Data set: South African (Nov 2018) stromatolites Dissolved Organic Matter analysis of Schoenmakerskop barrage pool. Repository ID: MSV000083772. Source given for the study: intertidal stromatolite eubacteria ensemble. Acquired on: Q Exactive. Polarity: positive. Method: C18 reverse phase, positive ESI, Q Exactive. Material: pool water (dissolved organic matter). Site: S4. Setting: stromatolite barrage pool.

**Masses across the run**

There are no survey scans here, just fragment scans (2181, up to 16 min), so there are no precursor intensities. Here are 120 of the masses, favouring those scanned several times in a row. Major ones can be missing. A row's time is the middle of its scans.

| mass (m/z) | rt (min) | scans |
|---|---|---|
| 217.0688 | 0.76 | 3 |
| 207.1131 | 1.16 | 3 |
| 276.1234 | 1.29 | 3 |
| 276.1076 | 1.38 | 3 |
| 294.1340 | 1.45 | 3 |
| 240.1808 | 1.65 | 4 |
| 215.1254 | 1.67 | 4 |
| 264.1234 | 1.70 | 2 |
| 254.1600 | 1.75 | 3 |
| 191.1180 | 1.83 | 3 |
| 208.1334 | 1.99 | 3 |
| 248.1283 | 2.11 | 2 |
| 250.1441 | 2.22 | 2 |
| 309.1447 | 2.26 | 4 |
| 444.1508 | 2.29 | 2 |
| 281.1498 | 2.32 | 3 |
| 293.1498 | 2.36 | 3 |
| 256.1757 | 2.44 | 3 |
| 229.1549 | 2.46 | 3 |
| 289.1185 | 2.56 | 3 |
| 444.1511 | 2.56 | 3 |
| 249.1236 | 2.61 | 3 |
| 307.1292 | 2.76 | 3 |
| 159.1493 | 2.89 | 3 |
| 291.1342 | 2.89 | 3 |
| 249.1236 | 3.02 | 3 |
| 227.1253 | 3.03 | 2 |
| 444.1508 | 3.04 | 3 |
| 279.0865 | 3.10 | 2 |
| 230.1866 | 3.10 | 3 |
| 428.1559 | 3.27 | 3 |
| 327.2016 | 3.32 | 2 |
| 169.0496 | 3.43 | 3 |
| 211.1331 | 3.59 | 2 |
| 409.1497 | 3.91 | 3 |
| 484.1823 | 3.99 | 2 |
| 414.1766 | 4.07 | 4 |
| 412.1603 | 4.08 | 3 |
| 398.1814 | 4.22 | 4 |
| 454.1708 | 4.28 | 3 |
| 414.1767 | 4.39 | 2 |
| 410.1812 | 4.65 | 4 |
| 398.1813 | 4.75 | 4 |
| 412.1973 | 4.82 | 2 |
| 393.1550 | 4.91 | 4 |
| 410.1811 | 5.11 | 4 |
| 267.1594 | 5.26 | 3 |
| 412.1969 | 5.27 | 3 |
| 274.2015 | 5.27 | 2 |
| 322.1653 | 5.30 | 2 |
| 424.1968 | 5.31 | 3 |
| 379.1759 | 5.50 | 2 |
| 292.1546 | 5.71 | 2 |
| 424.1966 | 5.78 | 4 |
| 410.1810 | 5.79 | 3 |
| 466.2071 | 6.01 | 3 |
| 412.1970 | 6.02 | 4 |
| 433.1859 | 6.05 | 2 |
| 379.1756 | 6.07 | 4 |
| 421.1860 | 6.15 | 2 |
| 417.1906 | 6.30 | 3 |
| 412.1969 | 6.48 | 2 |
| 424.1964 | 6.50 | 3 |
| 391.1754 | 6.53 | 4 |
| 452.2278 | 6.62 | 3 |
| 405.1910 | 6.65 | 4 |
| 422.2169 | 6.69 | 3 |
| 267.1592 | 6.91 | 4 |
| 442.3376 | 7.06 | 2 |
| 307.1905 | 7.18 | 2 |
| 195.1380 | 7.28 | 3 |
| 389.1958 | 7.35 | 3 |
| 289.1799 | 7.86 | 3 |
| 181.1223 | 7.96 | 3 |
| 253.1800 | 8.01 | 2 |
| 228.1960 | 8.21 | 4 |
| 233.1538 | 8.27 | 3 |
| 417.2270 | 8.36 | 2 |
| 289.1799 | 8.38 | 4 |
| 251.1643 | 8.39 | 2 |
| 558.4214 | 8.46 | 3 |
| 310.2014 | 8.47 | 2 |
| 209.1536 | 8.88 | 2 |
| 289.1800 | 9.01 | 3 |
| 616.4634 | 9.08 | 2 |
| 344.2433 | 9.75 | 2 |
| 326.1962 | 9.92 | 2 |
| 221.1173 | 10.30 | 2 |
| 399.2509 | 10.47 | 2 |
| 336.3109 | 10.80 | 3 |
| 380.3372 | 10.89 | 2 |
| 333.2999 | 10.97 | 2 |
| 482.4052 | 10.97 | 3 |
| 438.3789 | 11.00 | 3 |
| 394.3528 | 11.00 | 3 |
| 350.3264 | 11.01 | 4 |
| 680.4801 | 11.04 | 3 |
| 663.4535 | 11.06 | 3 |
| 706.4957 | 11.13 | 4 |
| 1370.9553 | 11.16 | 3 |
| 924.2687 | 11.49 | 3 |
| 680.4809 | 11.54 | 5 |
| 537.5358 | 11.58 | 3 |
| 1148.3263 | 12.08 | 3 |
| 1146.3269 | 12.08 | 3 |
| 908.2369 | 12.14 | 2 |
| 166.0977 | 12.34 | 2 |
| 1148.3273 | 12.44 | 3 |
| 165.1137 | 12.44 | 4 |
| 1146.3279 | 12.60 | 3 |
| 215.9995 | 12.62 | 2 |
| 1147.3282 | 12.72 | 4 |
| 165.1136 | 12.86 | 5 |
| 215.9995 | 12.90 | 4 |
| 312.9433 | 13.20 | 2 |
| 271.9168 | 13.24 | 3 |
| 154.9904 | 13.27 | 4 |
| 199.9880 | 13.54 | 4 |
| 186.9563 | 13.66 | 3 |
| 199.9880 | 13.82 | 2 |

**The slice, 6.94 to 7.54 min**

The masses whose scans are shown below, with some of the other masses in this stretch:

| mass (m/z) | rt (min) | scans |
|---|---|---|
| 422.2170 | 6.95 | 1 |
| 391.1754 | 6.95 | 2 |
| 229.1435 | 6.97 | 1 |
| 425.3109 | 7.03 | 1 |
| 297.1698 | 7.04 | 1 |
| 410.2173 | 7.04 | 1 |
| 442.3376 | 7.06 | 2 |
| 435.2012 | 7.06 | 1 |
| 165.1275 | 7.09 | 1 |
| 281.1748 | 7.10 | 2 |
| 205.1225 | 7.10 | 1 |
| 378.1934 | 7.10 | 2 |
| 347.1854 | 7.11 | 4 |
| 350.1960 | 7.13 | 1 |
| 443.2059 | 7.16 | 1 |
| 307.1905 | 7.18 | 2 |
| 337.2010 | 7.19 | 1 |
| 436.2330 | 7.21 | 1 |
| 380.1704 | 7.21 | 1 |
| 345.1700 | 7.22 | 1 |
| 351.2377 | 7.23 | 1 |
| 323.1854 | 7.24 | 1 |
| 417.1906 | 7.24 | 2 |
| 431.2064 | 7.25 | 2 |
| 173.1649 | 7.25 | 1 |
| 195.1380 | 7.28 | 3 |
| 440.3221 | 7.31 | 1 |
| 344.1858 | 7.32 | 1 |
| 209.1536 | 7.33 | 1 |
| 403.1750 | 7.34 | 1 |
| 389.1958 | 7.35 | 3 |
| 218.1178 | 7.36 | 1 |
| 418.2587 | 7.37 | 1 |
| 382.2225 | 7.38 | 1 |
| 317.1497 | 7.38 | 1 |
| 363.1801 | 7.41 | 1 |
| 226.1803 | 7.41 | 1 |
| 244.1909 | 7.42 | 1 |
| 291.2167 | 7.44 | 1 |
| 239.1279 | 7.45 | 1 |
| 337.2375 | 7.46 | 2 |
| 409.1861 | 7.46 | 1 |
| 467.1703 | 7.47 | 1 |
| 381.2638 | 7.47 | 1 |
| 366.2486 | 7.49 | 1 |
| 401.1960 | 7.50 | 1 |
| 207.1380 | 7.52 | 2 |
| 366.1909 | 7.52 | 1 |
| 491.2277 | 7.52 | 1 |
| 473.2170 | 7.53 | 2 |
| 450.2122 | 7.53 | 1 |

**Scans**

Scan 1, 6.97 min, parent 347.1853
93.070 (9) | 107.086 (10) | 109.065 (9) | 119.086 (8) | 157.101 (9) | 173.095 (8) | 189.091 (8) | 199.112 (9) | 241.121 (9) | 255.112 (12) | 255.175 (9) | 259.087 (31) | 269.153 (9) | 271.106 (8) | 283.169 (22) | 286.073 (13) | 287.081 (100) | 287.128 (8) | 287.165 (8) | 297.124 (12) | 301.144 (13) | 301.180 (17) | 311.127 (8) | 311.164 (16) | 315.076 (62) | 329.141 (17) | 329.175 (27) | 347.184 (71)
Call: The ion is C20H27O5+.

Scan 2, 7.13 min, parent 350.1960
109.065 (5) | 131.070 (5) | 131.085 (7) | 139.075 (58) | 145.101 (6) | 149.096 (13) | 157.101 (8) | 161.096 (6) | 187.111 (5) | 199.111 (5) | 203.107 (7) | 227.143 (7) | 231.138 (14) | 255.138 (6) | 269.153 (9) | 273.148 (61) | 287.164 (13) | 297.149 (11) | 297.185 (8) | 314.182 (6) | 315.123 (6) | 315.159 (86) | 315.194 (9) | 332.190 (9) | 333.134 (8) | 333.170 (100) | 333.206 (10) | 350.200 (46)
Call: C19H28NO5+; most likely C19H24O5 as [M+NH4]+. No structure assigned.
Peak assignments: 350.200: C19H28NO5+ (precursor); 333.170: C19H25O5+ (NH3 lost); 315.159: C19H23O4+ (H2O + NH3 lost); 297.149: C19H21O3+ (2 H2O + NH3 lost); 287.164: C18H23O3+ (CH5NO2 lost); 273.148: C17H21O3+ (C2H7NO2 lost); 269.153: C18H21O2+; 255.138: C17H19O2+; 231.138: C15H19O2+; 227.143: C16H19O+; 203.107: C13H15O2+; 199.111: C14H15O+; 187.111: C13H15O+; 161.096: C11H13O+; 157.101: C12H13+; 149.096: C10H13O+; 145.101: C11H13+; 139.075: C8H11O2+; 131.085: C10H11+; 131.070: C6H11O3+; 109.065: C7H9O+

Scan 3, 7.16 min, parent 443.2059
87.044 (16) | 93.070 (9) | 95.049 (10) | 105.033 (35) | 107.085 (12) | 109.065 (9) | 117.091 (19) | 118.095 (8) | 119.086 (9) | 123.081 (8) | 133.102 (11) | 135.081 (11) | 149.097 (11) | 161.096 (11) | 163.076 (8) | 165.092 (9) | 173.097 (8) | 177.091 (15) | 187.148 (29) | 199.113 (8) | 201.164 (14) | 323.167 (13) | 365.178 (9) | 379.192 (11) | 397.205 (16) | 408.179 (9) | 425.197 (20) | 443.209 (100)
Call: Candidate ion formulas, none certain: C25H31O7+, score 0.86. The first would be C25H30O7 as [M+H]+. Assuming C25H31O7+: fragments: 425.197 C25H29O6+, 201.164 C15H21+, 199.113 C14H15O+, 187.148 C14H19+, 177.091 C11H13O2+, 173.097 C12H13O+, 165.092 C10H13O2+, 163.076 C10H11O2+, 161.096 C11H13O+, 149.097 C10H13O+, 123.081 C8H11O+, 119.086 C9H11+, 117.091 C6H13O2+, 109.065 C7H9O+, 107.085 C8H11+, 105.033 C7H5O+, 95.049 C6H7O+, 93.070 C7H9+, 87.044 C4H7O2+.

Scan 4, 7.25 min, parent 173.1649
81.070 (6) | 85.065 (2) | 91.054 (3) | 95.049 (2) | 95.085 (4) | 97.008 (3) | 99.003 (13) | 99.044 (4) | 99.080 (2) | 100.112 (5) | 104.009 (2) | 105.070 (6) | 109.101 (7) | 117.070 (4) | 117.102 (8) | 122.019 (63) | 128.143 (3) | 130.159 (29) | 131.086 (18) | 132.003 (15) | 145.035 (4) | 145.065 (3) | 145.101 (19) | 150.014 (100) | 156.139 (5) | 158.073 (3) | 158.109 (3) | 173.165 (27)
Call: C9H21N2O+; most likely C9H20N2O as [M+H]+. No structure assigned. Some main peaks are unassigned, so the spectrum may be mixed.

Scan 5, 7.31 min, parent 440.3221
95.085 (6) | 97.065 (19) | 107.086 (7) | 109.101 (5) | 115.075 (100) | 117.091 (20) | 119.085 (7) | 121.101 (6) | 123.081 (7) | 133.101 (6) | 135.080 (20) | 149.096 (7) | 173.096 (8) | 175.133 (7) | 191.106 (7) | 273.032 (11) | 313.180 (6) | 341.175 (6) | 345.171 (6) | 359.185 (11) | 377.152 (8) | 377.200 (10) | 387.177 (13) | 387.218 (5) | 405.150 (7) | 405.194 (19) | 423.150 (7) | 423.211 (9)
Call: C21H46NO8+; most likely C21H42O8 as [M+NH4]+. No structure assigned. Likely class: Organooxygen compounds.
Peak assignments: 191.106: C12H15O2+; 175.133: C9H19O3+; 173.096: C12H13O+; 149.096: C10H13O+; 123.081: C8H11O+; 119.085: C9H11+; 117.091: C6H13O2+; 115.075: C6H11O2+; 109.101: C8H13+; 107.086: C8H11+; 97.065: C6H9O+; 95.085: C7H11+

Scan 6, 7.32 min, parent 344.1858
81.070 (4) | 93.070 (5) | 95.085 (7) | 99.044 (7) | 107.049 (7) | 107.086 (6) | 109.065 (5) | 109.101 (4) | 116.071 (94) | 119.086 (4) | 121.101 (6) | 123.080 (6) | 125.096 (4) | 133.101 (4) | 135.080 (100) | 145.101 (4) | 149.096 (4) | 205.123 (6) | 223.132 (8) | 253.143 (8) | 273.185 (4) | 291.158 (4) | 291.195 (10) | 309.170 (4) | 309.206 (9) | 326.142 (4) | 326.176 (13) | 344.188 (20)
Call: The ion is C20H26NO4+. Likely class: Benzene and substituted derivatives.
Peak assignments: 344.188: C20H26NO4+ (precursor); 326.176: C20H24NO3+ (H2O lost); 291.158: C17H23O4+ (C3H3N lost); 273.185: C18H25O2+ (C2HNO2 lost); 253.143: C14H21O4+ (C6H5N lost); 223.132: C13H19O3+; 205.123: C13H17O2+; 149.096: C10H13O+; 145.101: C11H13+; 125.096: C8H13O+; 123.080: C8H11O+; 119.086: C9H11+; 116.071: C5H10NO2+; 109.101: C8H13+; 109.065: C7H9O+; 107.086: C8H11+; 107.049: C7H7O+; 99.044: C5H7O2+; 95.085: C7H11+; 93.070: C7H9+; 81.070: C6H9+

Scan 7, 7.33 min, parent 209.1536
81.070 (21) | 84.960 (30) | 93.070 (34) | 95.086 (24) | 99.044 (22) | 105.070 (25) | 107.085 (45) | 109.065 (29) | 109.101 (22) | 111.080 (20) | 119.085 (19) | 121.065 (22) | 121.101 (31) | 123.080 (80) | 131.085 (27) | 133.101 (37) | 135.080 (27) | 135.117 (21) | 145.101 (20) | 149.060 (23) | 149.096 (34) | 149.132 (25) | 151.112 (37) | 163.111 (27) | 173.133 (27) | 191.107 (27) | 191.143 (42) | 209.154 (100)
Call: The ion is C13H21O2+.
Peak assignments: 209.154: C13H21O2+ (precursor); 191.143: C13H19O+ (H2O lost); 173.133: C13H17+ (2 H2O lost); 163.111: C11H15O+ (C2H6O lost); 151.112: C10H15O+ (C3H6O lost); 149.132: C11H17+ (C2H4O2 lost); 149.096: C10H13O+ (C3H8O lost); 145.101: C11H13+; 135.117: C10H15+ (C3H6O2 lost); 131.085: C10H11+; 123.080: C8H11O+ (C5H10O lost); 121.065: C8H9O+ (C5H12O lost); 119.085: C9H11+ (C4H10O2 lost); 111.080: C7H11O+ (C6H10O lost); 109.101: C8H13+; 109.065: C7H9O+; 107.085: C8H11+; 105.070: C8H9+; 99.044: C5H7O2+; 95.086: C7H11+; 93.070: C7H9+; 81.070: C6H9+

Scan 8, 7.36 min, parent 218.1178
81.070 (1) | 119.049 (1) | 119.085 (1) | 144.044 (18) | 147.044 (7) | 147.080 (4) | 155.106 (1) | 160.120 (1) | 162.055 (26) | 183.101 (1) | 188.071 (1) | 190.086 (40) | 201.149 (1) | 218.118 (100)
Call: C13H16NO2+; most likely C13H15NO2 as [M+H]+. No structure assigned.
Peak assignments: 218.118: C13H16NO2+ (precursor); 190.086: C11H12NO2+ (C2H4 lost); 162.055: C9H8NO2+ (C4H8 lost); 147.080: C10H11O+ (C3H5NO lost); 147.044: C9H7O2+ (C4H9N lost); 144.044: C9H6NO+ (C4H10O lost)
Chance of each structure for C13H15NO2 [M+H]+: 2,4-diethoxyquinoline, CCOc1cc(OCC)c2ccccc2n1: 0.22; none of these: 0.78

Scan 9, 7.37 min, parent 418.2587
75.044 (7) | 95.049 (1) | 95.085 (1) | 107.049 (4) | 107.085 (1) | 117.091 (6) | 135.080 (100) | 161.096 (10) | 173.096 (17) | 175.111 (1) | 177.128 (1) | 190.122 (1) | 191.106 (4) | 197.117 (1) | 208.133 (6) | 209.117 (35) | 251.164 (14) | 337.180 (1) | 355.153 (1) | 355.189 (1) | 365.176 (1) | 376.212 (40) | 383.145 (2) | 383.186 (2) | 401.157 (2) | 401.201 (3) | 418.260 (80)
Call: C24H36NO5+; most likely C24H35NO5 as [M+H]+. No structure assigned. Likely class: Benzene and substituted derivatives.
Peak assignments: 418.260: C24H36NO5+ (precursor); 376.212: C21H30NO5+ (C3H6 lost); 251.164: C15H23O3+; 209.117: C12H17O3+; 208.133: C12H18NO2+; 191.106: C12H15O2+; 173.096: C12H13O+; 161.096: C11H13O+; 117.091: C6H13O2+; 107.049: C7H7O+; 75.044: C3H7O2+
Chance of each structure for C24H35NO5 [M+H]+: CC(C)OCC(O)COc1ccc(C(C)(C)c2ccc(OCC(O)CN)cc2)cc1 (in silico): 0.14; none of these: 0.86

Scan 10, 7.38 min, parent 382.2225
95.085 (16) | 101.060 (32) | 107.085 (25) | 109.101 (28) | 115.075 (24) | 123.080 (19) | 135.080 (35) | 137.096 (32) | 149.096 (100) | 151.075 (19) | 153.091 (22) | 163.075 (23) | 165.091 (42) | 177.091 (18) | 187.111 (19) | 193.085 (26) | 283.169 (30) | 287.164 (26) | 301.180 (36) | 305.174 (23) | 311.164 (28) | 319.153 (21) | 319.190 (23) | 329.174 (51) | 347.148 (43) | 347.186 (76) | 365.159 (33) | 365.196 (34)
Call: C20H32NO6+; most likely C20H28O6 as [M+NH4]+. No structure assigned.
Peak assignments: 365.196: C20H29O6+ (NH3 lost); 347.186: C20H27O5+ (H2O + NH3 lost); 329.174: C20H25O4+ (2 H2O + NH3 lost); 319.190: C19H27O4+ (CH5NO2 lost); 319.153: C18H23O5+; 311.164: C20H23O3+; 305.174: C18H25O4+ (C2H7NO2 lost); 301.180: C19H25O3+; 287.164: C18H23O3+; 283.169: C19H23O2+; 193.085: C11H13O3+; 187.111: C13H15O+; 177.091: C11H13O2+; 165.091: C10H13O2+; 163.075: C10H11O2+; 153.091: C9H13O2+; 151.075: C9H11O2+; 149.096: C10H13O+; 137.096: C9H13O+; 123.080: C8H11O+; 115.075: C6H11O2+; 109.101: C8H13+; 107.085: C8H11+; 101.060: C5H9O2+; 95.085: C7H11+
Chance of each structure for C20H28O6 [M+NH4]+: Amarolide, CC1CC(O)C(=O)C2(C)C1CC1OC(=O)CC3C(C)C(=O)C(O)C2C13C: 0.12; none of these: 0.88

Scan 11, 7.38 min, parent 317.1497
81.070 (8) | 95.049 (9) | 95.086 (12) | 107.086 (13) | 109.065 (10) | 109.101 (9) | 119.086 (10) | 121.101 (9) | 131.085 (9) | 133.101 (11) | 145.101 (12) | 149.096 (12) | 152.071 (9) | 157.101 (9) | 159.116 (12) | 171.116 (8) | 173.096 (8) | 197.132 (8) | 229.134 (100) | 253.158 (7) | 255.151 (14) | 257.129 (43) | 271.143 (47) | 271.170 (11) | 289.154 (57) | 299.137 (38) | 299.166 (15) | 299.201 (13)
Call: The ion is C17H21N2O4+.
Peak assignments: 289.154: C16H21N2O3+ (CO lost); 271.143: C16H19N2O2+ (CH2O2 lost); 257.129: C15H17N2O2+ (C2H4O2 lost); 229.134: C14H17N2O+ (C3H4O3 lost); 197.132: C15H17+; 173.096: C12H13O+; 171.116: C13H15+; 159.116: C12H15+; 157.101: C12H13+; 152.071: C8H10NO2+; 149.096: C10H13O+; 145.101: C11H13+; 131.085: C10H11+; 119.086: C9H11+; 109.101: C8H13+; 109.065: C7H9O+; 107.086: C8H11+; 95.086: C7H11+; 95.049: C6H7O+; 81.070: C6H9+

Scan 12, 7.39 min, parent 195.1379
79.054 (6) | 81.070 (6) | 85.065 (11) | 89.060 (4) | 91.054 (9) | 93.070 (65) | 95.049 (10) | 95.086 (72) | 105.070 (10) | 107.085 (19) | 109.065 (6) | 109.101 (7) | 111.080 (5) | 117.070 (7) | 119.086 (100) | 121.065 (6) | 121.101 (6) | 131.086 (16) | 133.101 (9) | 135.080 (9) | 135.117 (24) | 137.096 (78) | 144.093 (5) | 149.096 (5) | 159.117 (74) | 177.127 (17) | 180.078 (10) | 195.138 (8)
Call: The ion is C12H19O2+.
Peak assignments: 195.138: C12H19O2+ (precursor); 177.127: C12H17O+ (H2O lost); 159.117: C12H15+ (2 H2O lost); 149.096: C10H13O+ (C2H6O lost); 137.096: C9H13O+ (C3H6O lost); 135.117: C10H15+ (C2H4O2 lost); 131.086: C10H11+; 121.065: C8H9O+ (C4H10O lost); 119.086: C9H11+ (C3H8O2 lost); 117.070: C9H9+; 111.080: C7H11O+ (C5H8O lost); 109.101: C8H13+ (C4H6O2 lost); 109.065: C7H9O+ (C5H10O lost); 107.085: C8H11+ (C4H8O2 lost); 105.070: C8H9+ (C4H10O2 lost); 95.086: C7H11+; 95.049: C6H7O+; 93.070: C7H9+; 91.054: C7H7+; 85.065: C5H9O+; 81.070: C6H9+; 79.054: C6H7+

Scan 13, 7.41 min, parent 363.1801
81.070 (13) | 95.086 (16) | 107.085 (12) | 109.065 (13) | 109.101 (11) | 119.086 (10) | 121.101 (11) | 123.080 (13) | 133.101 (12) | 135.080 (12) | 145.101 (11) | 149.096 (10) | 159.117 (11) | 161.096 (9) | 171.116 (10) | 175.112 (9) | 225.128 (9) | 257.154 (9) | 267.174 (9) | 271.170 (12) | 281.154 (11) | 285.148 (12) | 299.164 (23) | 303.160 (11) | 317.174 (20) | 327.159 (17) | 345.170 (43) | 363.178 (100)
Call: The ion is C20H27O6+.
Peak assignments: 363.178: C20H27O6+ (precursor); 345.170: C20H25O5+ (H2O lost); 327.159: C20H23O4+ (2 H2O lost); 317.174: C19H25O4+ (CH2O2 lost); 303.160: C18H23O4+ (C2H4O2 lost); 299.164: C19H23O3+ (CH2O2 + H2O lost); 285.148: C18H21O3+ (C2H6O3 lost); 281.154: C19H21O2+; 271.170: C18H23O2+ (C2H4O4 lost); 267.174: C19H23O+ (CH4O5 lost); 257.154: C17H21O2+; 225.128: C16H17O+; 175.112: C12H15O+; 171.116: C13H15+; 161.096: C11H13O+; 159.117: C12H15+; 149.096: C10H13O+; 145.101: C11H13+; 123.080: C8H11O+; 119.086: C9H11+; 109.101: C8H13+; 109.065: C7H9O+; 107.085: C8H11+; 95.086: C7H11+; 81.070: C6H9+

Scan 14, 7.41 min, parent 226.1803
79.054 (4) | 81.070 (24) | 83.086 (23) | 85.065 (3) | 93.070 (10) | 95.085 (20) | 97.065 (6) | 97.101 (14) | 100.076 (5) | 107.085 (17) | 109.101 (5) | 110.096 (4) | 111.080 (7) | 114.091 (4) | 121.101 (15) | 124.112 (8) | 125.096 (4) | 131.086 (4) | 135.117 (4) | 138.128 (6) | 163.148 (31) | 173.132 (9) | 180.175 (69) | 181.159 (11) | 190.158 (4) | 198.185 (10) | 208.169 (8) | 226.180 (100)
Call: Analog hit: Brassylic acid | O=C(O)CCCCCCCCCCCC(=O)O | [M+H-H2O]+ | delta -0.9840 | +HN -O. Ion formula C13H24NO2+. Probably O replaced by NH (such as acid to amide); the site is not known. Treat the relationship as a lead only.
Peak assignments: 226.180: C13H24NO2+ (precursor); 208.169: C13H22NO+ (H2O lost); 190.158: C13H20N+ (2 H2O lost); 181.159: C12H21O+ (CH3NO lost); 180.175: C12H22N+ (CH2O2 lost); 173.132: C13H17+ (2 H2O + NH3 lost); 163.148: C12H19+ (CH5NO2 lost); 138.128: C9H16N+ (C4H8O2 lost); 135.117: C10H15+ (C3H9NO2 lost); 131.086: C10H11+; 125.096: C8H13O+; 124.112: C8H14N+; 114.091: C6H12NO+; 111.080: C7H11O+; 110.096: C7H12N+; 109.101: C8H13+; 107.085: C8H11+; 100.076: C5H10NO+; 97.101: C7H13+; 97.065: C6H9O+; 95.085: C7H11+; 93.070: C7H9+; 85.065: C5H9O+; 83.086: C6H11+; 81.070: C6H9+; 79.054: C6H7+

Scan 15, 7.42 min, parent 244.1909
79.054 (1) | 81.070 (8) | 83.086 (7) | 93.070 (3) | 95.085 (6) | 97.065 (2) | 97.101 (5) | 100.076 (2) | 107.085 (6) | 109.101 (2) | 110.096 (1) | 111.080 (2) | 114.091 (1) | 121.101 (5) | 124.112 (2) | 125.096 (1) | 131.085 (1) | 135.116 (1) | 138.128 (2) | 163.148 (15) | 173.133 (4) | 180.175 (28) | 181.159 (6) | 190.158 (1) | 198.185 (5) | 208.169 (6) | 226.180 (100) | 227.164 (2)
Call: C13H26NO3+; most likely C13H25NO3 as [M+H]+. No structure assigned.
Peak assignments: 226.180: C13H24NO2+ (H2O lost); 208.169: C13H22NO+ (2 H2O lost); 198.185: C12H24NO+ (CH2O2 lost); 181.159: C12H21O+ (CH5NO2 lost); 180.175: C12H22N+ (CH2O2 + H2O lost); 173.133: C13H17+; 163.148: C12H19+; 107.085: C8H11+; 97.101: C7H13+; 95.085: C7H11+; 83.086: C6H11+; 81.070: C6H9+
Chance of each structure for C13H25NO3 [M+H]+: 13-amino-13-oxotridecanoic acid, NC(=O)CCCCCCCCCCCC(=O)O (in silico): 0.21; none of these: 0.79

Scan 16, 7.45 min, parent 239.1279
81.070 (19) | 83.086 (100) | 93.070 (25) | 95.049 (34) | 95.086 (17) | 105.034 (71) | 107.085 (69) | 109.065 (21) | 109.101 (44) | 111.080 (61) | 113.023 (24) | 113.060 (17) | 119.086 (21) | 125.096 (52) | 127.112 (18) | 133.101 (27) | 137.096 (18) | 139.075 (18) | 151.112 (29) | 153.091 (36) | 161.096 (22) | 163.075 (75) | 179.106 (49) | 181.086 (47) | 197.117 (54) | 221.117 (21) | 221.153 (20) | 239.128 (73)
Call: C13H19O4+; most likely C13H18O4 as [M+H]+. No structure assigned. Likely class: Benzene and substituted derivatives.
Peak assignments: 239.128: C13H19O4+ (precursor); 221.117: C13H17O3+ (H2O lost); 197.117: C11H17O3+ (C2H2O lost); 181.086: C10H13O3+ (C3H6O lost); 179.106: C11H15O2+ (C2H4O2 lost); 163.075: C10H11O2+ (C3H8O2 lost); 161.096: C11H13O+ (C2H6O3 lost); 153.091: C9H13O2+ (C4H6O2 lost); 151.112: C10H15O+ (C3H4O3 lost); 139.075: C8H11O2+; 137.096: C9H13O+; 127.112: C8H15O+; 125.096: C8H13O+; 119.086: C9H11+; 113.060: C6H9O2+; 113.023: C5H5O3+; 111.080: C7H11O+; 109.101: C8H13+; 109.065: C7H9O+; 107.085: C8H11+; 105.034: C7H5O+; 95.086: C7H11+; 95.049: C6H7O+; 93.070: C7H9+; 83.086: C6H11+; 81.070: C6H9+

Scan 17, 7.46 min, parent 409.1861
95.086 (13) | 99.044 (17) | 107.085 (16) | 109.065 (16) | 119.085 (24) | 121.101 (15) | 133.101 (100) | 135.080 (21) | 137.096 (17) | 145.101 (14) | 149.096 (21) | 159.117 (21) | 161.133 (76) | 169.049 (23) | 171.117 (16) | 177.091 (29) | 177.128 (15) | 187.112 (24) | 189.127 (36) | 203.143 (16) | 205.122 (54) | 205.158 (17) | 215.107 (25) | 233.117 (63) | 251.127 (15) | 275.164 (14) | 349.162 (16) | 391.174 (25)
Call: C21H29O8+; most likely C21H28O8 as [M+H]+. No structure assigned.
Peak assignments: 275.164: C17H23O3+; 251.127: C14H19O4+; 233.117: C14H17O3+; 215.107: C14H15O2+; 205.158: C14H21O+; 205.122: C13H17O2+; 203.143: C14H19O+; 189.127: C13H17O+; 187.112: C13H15O+; 177.128: C12H17O+; 177.091: C11H13O2+; 171.117: C13H15+; 169.049: C8H9O4+; 161.133: C12H17+; 159.117: C12H15+; 149.096: C10H13O+; 145.101: C11H13+; 137.096: C9H13O+; 119.085: C9H11+; 109.065: C7H9O+; 107.085: C8H11+; 99.044: C5H7O2+; 95.086: C7H11+

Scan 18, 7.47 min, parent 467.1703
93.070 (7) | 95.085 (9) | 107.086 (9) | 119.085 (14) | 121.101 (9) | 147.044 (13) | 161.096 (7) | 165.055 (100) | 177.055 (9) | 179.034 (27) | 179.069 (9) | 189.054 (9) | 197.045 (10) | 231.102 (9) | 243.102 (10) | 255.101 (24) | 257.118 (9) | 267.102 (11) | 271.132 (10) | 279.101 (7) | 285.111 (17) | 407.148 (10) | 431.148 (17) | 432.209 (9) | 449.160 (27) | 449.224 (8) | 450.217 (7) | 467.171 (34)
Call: The ion is C26H27O8+.
Peak assignments: 467.171: C26H27O8+ (precursor); 449.160: C26H25O7+ (H2O lost); 431.148: C26H23O6+ (2 H2O lost); 407.148: C24H23O6+ (C2H4O2 lost); 285.111: C17H17O4+; 279.101: C18H15O3+; 271.132: C17H19O3+; 267.102: C17H15O3+; 257.118: C16H17O3+; 255.101: C16H15O3+; 243.102: C15H15O3+; 231.102: C14H15O3+; 197.045: C9H9O5+; 189.054: C11H9O3+; 179.069: C10H11O3+; 179.034: C9H7O4+; 177.055: C10H9O3+; 165.055: C9H9O3+; 161.096: C11H13O+; 147.044: C9H7O2+; 119.085: C9H11+; 107.086: C8H11+; 95.085: C7H11+; 93.070: C7H9+

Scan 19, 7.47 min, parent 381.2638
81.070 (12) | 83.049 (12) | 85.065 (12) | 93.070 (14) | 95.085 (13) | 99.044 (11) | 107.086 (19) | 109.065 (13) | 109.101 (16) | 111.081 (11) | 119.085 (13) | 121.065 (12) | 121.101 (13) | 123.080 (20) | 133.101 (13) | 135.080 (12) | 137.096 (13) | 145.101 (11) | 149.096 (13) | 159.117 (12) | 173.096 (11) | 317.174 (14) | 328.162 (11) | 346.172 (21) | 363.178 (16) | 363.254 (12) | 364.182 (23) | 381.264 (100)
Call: The ion is C22H37O5+.
Peak assignments: 381.264: C22H37O5+ (precursor); 363.254: C22H35O4+ (H2O lost); 173.096: C12H13O+; 159.117: C12H15+; 149.096: C10H13O+; 145.101: C11H13+; 137.096: C9H13O+; 123.080: C8H11O+; 121.065: C8H9O+; 119.085: C9H11+; 111.081: C7H11O+; 109.101: C8H13+; 109.065: C7H9O+; 107.086: C8H11+; 99.044: C5H7O2+; 95.085: C7H11+; 93.070: C7H9+; 85.065: C5H9O+; 83.049: C5H7O+; 81.070: C6H9+

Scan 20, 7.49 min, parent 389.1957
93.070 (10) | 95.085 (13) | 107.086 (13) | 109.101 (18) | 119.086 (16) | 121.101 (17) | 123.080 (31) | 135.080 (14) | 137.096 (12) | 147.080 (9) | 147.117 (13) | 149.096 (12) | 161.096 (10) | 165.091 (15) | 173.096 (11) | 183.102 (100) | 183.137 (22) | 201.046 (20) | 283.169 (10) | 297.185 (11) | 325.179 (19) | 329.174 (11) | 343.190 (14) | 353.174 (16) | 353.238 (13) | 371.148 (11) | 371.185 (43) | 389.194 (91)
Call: The ion is C22H29O6+.
Peak assignments: 389.194: C22H29O6+ (precursor); 371.185: C22H27O5+ (H2O lost); 353.174: C22H25O4+ (2 H2O lost); 343.190: C21H27O4+ (CH2O2 lost); 329.174: C20H25O4+ (C2H4O2 lost); 325.179: C21H25O3+ (CH2O2 + H2O lost); 297.185: C20H25O2+ (C2H4O4 lost); 283.169: C19H23O2+; 183.137: C11H19O2+; 183.102: C10H15O3+; 173.096: C12H13O+; 165.091: C10H13O2+; 161.096: C11H13O+; 149.096: C10H13O+; 147.117: C11H15+; 147.080: C10H11O+; 137.096: C9H13O+; 123.080: C8H11O+; 119.086: C9H11+; 109.101: C8H13+; 107.086: C8H11+; 95.085: C7H11+; 93.070: C7H9+

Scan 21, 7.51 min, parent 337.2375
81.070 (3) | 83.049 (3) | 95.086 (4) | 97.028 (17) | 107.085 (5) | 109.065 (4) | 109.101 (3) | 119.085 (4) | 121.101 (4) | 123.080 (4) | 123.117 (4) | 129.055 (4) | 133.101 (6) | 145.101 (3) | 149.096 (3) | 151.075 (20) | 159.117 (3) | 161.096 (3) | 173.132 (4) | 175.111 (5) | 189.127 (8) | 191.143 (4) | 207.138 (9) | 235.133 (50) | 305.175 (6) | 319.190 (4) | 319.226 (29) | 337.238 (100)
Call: The ion is C20H33O4+.
Peak assignments: 337.238: C20H33O4+ (precursor); 319.226: C20H31O3+ (H2O lost); 235.133: C14H19O3+; 207.138: C13H19O2+; 191.143: C13H19O+; 189.127: C13H17O+; 175.111: C12H15O+; 173.132: C13H17+; 161.096: C11H13O+; 159.117: C12H15+; 151.075: C9H11O2+; 149.096: C10H13O+; 145.101: C11H13+; 129.055: C6H9O3+; 123.117: C9H15+; 123.080: C8H11O+; 119.085: C9H11+; 109.101: C8H13+; 109.065: C7H9O+; 107.085: C8H11+; 97.028: C5H5O2+; 95.086: C7H11+; 83.049: C5H7O+; 81.070: C6H9+

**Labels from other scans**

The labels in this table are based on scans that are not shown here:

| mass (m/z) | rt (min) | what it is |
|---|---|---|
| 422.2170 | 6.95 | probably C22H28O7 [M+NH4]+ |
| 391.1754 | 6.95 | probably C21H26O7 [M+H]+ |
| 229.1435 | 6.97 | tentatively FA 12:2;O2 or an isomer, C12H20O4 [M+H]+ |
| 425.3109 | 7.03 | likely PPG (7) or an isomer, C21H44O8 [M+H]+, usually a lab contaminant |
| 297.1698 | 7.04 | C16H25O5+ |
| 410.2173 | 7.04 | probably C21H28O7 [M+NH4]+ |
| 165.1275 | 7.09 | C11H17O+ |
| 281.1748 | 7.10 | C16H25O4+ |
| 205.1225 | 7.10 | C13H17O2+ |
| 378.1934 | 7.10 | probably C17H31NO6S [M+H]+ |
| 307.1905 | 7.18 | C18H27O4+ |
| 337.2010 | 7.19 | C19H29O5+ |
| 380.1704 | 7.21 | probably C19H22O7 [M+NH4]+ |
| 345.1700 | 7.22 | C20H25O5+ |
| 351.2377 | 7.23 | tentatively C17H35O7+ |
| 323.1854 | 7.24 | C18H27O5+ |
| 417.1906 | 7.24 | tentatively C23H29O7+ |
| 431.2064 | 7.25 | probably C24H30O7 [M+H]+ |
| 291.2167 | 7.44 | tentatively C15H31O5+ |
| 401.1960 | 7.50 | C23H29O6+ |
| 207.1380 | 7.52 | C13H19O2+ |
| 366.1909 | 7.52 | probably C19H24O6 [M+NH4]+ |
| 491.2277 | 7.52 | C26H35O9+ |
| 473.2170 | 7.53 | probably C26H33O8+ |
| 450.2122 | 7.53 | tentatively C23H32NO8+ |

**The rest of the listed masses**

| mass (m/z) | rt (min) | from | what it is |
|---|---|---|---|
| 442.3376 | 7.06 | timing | probably [M+NH4]+ of the molecule that gives 425.3109 (likely PPG (7) or an isomer), usually a lab contaminant |
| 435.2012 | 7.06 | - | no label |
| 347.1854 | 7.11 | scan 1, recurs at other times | probably C20H27O5+ (perhaps background, or a peak's tail) |
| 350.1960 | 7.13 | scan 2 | probably C19H24O5 [M+NH4]+ |
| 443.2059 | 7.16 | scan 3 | no label |
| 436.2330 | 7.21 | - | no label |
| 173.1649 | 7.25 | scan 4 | probably C9H20N2O [M+H]+ (the spectrum may be mixed) |
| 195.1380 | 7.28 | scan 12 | C12H19O2+ |
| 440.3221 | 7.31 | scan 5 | probably C21H42O8 [M+NH4]+ |
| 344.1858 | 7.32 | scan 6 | C20H26NO4+ |
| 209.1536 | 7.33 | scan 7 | C13H21O2+ |
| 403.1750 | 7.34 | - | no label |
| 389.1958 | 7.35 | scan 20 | C22H29O6+ |
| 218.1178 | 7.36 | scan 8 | probably C13H15NO2 [M+H]+ |
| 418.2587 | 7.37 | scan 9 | probably C24H35NO5 [M+H]+ |
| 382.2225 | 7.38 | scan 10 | probably C20H28O6 [M+NH4]+ |
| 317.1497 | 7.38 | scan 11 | C17H21N2O4+ |
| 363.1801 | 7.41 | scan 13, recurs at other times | C20H27O6+ (perhaps background, or a peak's tail) |
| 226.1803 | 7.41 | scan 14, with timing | probably [M+H-H2O]+ of the molecule that gives 244.1909 (C13H25NO3) |
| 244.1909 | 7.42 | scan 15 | probably C13H25NO3 [M+H]+ |
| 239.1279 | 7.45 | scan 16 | probably C13H18O4 [M+H]+ |
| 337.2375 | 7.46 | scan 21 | C20H33O4+ |
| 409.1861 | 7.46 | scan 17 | probably C21H28O8 [M+H]+ |
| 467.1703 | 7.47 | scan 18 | C26H27O8+ |
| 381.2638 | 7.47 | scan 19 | C22H37O5+ |
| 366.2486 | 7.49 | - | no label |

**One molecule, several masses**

- At 7.03 min, 2 masses probably come from one molecule, likely PPG (7) or an isomer (C21H44O8), usually a lab contaminant: 425.3109 [M+H]+ and 442.3376 [M+NH4]+.
- At 7.42 min, 2 masses probably come from one molecule, C13H25NO3: 244.1909 [M+H]+ and 226.1803 [M+H-H2O]+.